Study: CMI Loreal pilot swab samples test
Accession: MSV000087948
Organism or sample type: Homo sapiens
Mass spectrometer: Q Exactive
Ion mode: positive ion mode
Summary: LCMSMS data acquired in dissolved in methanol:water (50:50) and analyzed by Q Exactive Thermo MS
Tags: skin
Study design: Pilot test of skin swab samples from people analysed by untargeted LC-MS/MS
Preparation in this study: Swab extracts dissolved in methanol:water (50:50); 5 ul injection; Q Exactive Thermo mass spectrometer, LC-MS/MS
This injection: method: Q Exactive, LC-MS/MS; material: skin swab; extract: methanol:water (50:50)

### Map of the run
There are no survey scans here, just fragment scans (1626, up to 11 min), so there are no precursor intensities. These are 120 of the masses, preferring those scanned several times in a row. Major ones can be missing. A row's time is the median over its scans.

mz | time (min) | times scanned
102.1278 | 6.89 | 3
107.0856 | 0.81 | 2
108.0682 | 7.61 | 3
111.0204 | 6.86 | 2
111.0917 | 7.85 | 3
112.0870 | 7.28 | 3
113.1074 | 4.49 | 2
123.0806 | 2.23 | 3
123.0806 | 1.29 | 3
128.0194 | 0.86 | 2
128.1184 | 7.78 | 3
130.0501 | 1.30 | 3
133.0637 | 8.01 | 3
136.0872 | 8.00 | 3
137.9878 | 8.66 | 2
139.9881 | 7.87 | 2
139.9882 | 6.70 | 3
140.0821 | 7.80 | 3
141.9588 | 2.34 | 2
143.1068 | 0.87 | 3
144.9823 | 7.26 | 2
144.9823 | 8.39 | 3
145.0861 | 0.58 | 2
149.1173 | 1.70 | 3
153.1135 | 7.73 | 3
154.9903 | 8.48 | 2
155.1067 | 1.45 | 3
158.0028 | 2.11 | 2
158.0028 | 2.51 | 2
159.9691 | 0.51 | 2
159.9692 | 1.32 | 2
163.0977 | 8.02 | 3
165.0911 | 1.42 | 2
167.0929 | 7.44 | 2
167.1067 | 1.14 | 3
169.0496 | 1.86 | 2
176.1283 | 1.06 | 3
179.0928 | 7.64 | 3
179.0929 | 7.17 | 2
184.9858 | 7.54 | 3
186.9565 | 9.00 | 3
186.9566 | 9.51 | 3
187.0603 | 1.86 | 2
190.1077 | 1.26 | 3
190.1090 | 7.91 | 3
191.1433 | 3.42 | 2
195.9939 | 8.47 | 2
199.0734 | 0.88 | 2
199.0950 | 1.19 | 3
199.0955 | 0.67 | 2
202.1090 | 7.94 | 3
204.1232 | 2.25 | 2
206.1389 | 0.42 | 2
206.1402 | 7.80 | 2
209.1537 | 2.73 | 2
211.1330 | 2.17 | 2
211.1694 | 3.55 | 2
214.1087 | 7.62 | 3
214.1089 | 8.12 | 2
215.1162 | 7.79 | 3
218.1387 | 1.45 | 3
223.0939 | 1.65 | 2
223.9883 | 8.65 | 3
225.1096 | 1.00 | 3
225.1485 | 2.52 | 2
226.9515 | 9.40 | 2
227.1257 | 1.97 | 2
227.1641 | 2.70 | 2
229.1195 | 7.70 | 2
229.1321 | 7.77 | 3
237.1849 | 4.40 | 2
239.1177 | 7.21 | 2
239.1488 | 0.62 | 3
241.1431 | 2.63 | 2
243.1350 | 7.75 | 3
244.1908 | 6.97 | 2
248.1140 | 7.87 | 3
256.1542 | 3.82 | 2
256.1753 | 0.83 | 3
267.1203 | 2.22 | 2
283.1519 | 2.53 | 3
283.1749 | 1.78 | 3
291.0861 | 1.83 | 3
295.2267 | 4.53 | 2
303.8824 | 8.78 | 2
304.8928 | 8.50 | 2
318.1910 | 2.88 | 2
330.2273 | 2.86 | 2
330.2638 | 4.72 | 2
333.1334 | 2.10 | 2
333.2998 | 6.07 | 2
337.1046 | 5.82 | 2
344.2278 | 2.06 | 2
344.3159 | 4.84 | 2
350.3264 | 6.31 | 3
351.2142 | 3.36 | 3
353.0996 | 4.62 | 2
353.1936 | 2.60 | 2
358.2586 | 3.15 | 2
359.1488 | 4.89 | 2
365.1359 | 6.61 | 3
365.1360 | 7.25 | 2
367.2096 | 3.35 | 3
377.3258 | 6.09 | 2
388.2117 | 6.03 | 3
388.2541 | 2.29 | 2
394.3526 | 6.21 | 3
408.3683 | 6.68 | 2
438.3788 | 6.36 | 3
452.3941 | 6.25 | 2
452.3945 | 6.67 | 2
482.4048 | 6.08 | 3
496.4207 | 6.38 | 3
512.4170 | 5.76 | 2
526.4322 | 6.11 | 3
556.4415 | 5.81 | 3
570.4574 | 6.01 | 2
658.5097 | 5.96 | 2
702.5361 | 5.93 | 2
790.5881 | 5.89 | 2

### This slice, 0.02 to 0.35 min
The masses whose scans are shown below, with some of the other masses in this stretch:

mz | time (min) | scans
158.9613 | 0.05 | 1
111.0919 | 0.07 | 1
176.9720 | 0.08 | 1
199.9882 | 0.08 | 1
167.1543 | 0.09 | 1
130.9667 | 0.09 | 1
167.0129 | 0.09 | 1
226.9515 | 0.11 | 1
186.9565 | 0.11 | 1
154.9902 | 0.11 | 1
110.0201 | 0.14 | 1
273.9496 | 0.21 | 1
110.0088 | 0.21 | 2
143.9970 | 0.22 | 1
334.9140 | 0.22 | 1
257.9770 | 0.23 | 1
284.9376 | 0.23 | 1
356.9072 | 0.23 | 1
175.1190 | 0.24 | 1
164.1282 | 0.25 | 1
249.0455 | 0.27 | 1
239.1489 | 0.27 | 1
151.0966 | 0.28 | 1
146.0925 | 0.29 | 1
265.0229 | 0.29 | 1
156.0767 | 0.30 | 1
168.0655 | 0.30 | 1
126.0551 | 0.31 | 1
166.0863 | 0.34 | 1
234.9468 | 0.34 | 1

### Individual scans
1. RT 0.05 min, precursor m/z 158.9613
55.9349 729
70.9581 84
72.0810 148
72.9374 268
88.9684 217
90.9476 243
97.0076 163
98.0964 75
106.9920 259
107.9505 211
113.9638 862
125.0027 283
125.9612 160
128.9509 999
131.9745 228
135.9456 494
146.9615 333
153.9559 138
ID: Likely salt cluster ion. (p = 0.80)

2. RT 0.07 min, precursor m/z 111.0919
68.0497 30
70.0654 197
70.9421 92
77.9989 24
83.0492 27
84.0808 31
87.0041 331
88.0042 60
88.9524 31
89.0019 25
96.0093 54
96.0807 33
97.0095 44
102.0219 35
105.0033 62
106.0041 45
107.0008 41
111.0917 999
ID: Tentative composition C6H11N2+. The call may need more than this one scan.

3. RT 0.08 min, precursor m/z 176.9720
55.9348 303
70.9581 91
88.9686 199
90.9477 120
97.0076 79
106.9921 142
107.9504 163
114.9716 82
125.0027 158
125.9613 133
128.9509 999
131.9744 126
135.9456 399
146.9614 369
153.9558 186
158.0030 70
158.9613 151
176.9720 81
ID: Likely inorganic or metal-containing ion. (p = 0.80)

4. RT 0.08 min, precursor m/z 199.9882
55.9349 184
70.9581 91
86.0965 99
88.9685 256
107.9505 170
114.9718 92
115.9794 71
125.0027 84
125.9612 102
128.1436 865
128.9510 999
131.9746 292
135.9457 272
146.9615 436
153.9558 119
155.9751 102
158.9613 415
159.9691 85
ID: Likely inorganic or metal-containing ion. (p = 0.80)

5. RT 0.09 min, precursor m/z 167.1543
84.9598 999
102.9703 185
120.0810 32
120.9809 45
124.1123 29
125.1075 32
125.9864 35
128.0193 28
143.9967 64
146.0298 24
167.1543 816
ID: Tentative composition C10H19N2+. The call may need more than this one scan. Some main peaks are unassigned, so the spectrum may be mixed.

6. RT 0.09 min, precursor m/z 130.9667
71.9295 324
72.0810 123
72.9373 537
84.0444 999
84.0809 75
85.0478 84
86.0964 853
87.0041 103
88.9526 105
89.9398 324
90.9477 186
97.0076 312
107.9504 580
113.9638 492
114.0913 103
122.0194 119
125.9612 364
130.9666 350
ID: Reads as iron adduct ion (FeC2H5NO2+). (p = 0.97)

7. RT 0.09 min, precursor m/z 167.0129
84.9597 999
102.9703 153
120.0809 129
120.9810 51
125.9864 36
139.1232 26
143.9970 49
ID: Reads as calcium adduct ion (CaC5H7N2O2+). (p = 0.86)

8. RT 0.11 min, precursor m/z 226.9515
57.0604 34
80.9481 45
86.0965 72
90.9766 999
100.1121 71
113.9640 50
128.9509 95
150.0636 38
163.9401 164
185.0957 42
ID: Likely salt cluster ion. (p = 0.80)

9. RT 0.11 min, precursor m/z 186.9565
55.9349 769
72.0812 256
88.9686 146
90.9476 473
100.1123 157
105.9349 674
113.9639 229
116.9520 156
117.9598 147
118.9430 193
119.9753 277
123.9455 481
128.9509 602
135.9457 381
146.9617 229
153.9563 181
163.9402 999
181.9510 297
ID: Likely inorganic or metal-containing ion. (p = 0.80)

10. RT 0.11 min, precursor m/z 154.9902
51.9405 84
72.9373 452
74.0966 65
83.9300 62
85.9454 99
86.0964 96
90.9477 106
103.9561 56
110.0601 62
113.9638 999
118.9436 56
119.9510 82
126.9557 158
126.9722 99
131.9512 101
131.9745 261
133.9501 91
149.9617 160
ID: Likely inorganic or metal-containing ion. (p = 0.80)

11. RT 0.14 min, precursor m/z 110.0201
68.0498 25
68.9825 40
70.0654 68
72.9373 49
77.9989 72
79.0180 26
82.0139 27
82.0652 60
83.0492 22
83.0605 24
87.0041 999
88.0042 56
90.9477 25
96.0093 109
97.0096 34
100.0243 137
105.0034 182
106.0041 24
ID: Likely inorganic or metal-containing ion. (p = 0.91)

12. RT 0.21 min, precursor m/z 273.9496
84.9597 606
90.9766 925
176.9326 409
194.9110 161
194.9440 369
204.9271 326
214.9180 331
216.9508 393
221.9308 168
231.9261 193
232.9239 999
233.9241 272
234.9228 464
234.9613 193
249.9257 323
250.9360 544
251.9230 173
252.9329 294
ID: Likely inorganic or metal-containing ion. (p = 0.80)

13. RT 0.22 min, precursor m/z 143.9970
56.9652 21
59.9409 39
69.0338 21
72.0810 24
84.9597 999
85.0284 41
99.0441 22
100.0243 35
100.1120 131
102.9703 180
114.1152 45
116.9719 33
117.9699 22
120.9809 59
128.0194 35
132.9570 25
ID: Likely inorganic or metal-containing ion. (p = 0.80)

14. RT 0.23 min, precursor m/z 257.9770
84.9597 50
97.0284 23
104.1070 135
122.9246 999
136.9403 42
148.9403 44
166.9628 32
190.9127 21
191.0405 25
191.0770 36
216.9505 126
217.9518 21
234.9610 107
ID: Likely inorganic or metal-containing ion. (p = 0.80)

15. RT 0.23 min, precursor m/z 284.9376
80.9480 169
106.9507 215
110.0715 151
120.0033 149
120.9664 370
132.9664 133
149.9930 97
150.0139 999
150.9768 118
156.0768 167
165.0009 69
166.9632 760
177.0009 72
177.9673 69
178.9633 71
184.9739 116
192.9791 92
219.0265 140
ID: Formula: undetermined. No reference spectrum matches.

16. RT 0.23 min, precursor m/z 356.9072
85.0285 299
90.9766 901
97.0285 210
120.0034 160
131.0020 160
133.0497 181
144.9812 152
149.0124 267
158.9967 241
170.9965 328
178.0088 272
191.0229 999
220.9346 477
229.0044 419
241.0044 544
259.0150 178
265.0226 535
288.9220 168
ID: By mass alone: 133.0497 C5H9O4+, 97.0285 C5H5O2+, 85.0285 C4H5O2+. Formula: undetermined. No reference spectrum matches.

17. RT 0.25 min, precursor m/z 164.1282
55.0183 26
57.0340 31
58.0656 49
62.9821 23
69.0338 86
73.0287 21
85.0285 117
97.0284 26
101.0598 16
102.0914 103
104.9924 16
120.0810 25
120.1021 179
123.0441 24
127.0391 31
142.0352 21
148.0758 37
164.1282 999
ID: Ion C7H18NO3+, likely [M+H]+ of C7H17NO3; structure open. (p = 0.84).
Peak formulas, by exact mass: 55.0183: C3H3O+ | 57.0340: C3H5O+ | 58.0656: C3H8N+ | 69.0338: C4H5O+ | 73.0287: C3H5O2+ | 85.0285: C4H5O2+ | 101.0598: C5H9O2+ | 102.0914: C5H12NO+ | 120.1021: C5H14NO2+ | 164.1282: precursor

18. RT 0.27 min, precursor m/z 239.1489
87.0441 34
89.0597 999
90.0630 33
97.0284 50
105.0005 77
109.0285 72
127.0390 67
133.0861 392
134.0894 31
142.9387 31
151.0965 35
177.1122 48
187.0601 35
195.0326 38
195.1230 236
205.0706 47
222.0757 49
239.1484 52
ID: Tentatively pentaethylene glycol, OCCOCCOCCOCCOCCO or a related isomer (C10H22O6, [M+H]+). (p = 0.58).
Peak formulas, by exact mass: 89.0597: C4H9O2+ | 97.0284: C5H5O2+ | 109.0285: C6H5O2+ | 127.0390: C6H7O3+ | 133.0861: C6H13O3+ | 177.1122: C8H17O4+ | 195.1230: C8H19O5+ | 239.1484: precursor
Possible structures for C10H22O6 [M+H]+ (probability): pentaethylene glycol, OCCOCCOCCOCCOCCO: 43% | something else: 57%

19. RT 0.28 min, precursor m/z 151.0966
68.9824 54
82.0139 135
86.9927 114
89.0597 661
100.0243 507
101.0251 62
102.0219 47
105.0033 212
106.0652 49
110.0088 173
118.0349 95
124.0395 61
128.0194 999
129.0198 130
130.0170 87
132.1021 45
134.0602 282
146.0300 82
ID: Ion formula C6H15O4+; adduct and structure open. Some main peaks are unassigned, so the spectrum may be mixed.

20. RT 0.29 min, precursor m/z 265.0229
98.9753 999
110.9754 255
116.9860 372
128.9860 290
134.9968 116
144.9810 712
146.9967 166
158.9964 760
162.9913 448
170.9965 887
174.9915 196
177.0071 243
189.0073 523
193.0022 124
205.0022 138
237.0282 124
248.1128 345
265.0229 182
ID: Reads as calcium adduct ion (CaC7H13O8+). (p = 0.97)

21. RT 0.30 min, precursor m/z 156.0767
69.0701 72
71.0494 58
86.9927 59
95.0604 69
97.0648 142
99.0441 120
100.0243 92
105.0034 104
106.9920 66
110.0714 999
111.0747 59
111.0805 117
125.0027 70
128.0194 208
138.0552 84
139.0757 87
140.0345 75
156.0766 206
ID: Tentatively histidine, NC(Cc1c[nH]cn1)C(=O)O or a related isomer (C6H9N3O2, [M+H]+). (p = 0.50). Likely class: Carboxylic acids and derivatives.
Peak formulas, by exact mass: 69.0701: C5H9+ | 71.0494: C4H7O+ | 95.0604: C5H7N2+ | 99.0441: C5H7O2+ | 110.0714: C5H8N3+ | 156.0766: precursor
Possible structures for C6H9N3O2 [M+H]+ (probability): histidine, NC(Cc1c[nH]cn1)C(=O)O: 34% | something else: 66%

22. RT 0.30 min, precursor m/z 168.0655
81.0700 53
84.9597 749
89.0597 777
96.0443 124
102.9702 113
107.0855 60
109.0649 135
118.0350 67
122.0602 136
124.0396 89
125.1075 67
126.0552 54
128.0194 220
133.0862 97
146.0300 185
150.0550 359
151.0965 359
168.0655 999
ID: Tentative composition C8H10NO3+.

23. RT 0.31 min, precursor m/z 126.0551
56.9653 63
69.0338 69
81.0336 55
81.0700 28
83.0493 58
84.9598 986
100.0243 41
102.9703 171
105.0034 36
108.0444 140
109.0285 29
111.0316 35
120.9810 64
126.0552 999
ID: Ion formula C6H8NO2+; adduct and structure open. A better scan would help confirm this. Some main peaks are unassigned, so the spectrum may be mixed.

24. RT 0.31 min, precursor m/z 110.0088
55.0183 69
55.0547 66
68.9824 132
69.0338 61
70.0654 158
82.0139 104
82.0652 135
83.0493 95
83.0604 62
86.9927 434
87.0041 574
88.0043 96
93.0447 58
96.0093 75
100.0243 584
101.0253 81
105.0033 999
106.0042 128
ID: Reads as magnesium adduct ion (MgC3H4NO2+). (p = 0.79)

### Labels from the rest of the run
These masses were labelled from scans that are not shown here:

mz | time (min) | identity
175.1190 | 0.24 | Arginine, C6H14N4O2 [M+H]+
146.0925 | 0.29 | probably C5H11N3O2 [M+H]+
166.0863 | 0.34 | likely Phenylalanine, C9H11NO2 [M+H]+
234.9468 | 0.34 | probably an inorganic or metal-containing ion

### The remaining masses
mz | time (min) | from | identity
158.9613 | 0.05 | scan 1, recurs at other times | probably a salt cluster ion (perhaps background, or a peak's tail)
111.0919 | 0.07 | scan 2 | tentatively C6H11N2+
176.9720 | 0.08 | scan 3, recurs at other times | probably an inorganic or metal-containing ion (perhaps background, or a peak's tail)
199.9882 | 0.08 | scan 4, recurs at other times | probably an inorganic or metal-containing ion (perhaps background, or a peak's tail)
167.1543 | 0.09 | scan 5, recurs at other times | tentatively C10H19N2+ (the spectrum may be mixed) (perhaps background, or a peak's tail)
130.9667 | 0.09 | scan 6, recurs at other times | probably an iron adduct ion (perhaps background, or a peak's tail)
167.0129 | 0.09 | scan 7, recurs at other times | probably a calcium adduct ion (perhaps background, or a peak's tail)
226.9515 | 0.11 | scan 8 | probably a salt cluster ion
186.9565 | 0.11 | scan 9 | probably an inorganic or metal-containing ion
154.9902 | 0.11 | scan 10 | probably an inorganic or metal-containing ion
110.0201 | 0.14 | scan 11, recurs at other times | probably an inorganic or metal-containing ion (perhaps background, or a peak's tail)
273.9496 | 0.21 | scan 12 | probably an inorganic or metal-containing ion
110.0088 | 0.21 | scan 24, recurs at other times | probably a magnesium adduct ion (perhaps background, or a peak's tail)
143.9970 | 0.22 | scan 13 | probably an inorganic or metal-containing ion
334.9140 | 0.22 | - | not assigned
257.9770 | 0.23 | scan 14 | probably an inorganic or metal-containing ion
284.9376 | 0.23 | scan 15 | not assigned
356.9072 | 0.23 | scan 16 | not assigned
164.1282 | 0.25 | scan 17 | probably C7H17NO3 [M+H]+
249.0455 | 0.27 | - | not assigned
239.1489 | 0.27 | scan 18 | tentatively pentaethylene glycol or an isomer, C10H22O6 [M+H]+, usually a lab contaminant
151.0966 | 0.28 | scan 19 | probably C6H15O4+ (the spectrum may be mixed)
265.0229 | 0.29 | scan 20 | probably a calcium adduct ion
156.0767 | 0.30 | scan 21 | tentatively histidine or an isomer, C6H9N3O2 [M+H]+
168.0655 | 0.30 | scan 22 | tentatively C8H10NO3+
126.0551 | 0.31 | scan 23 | probably C6H8NO2+ (the spectrum may be mixed)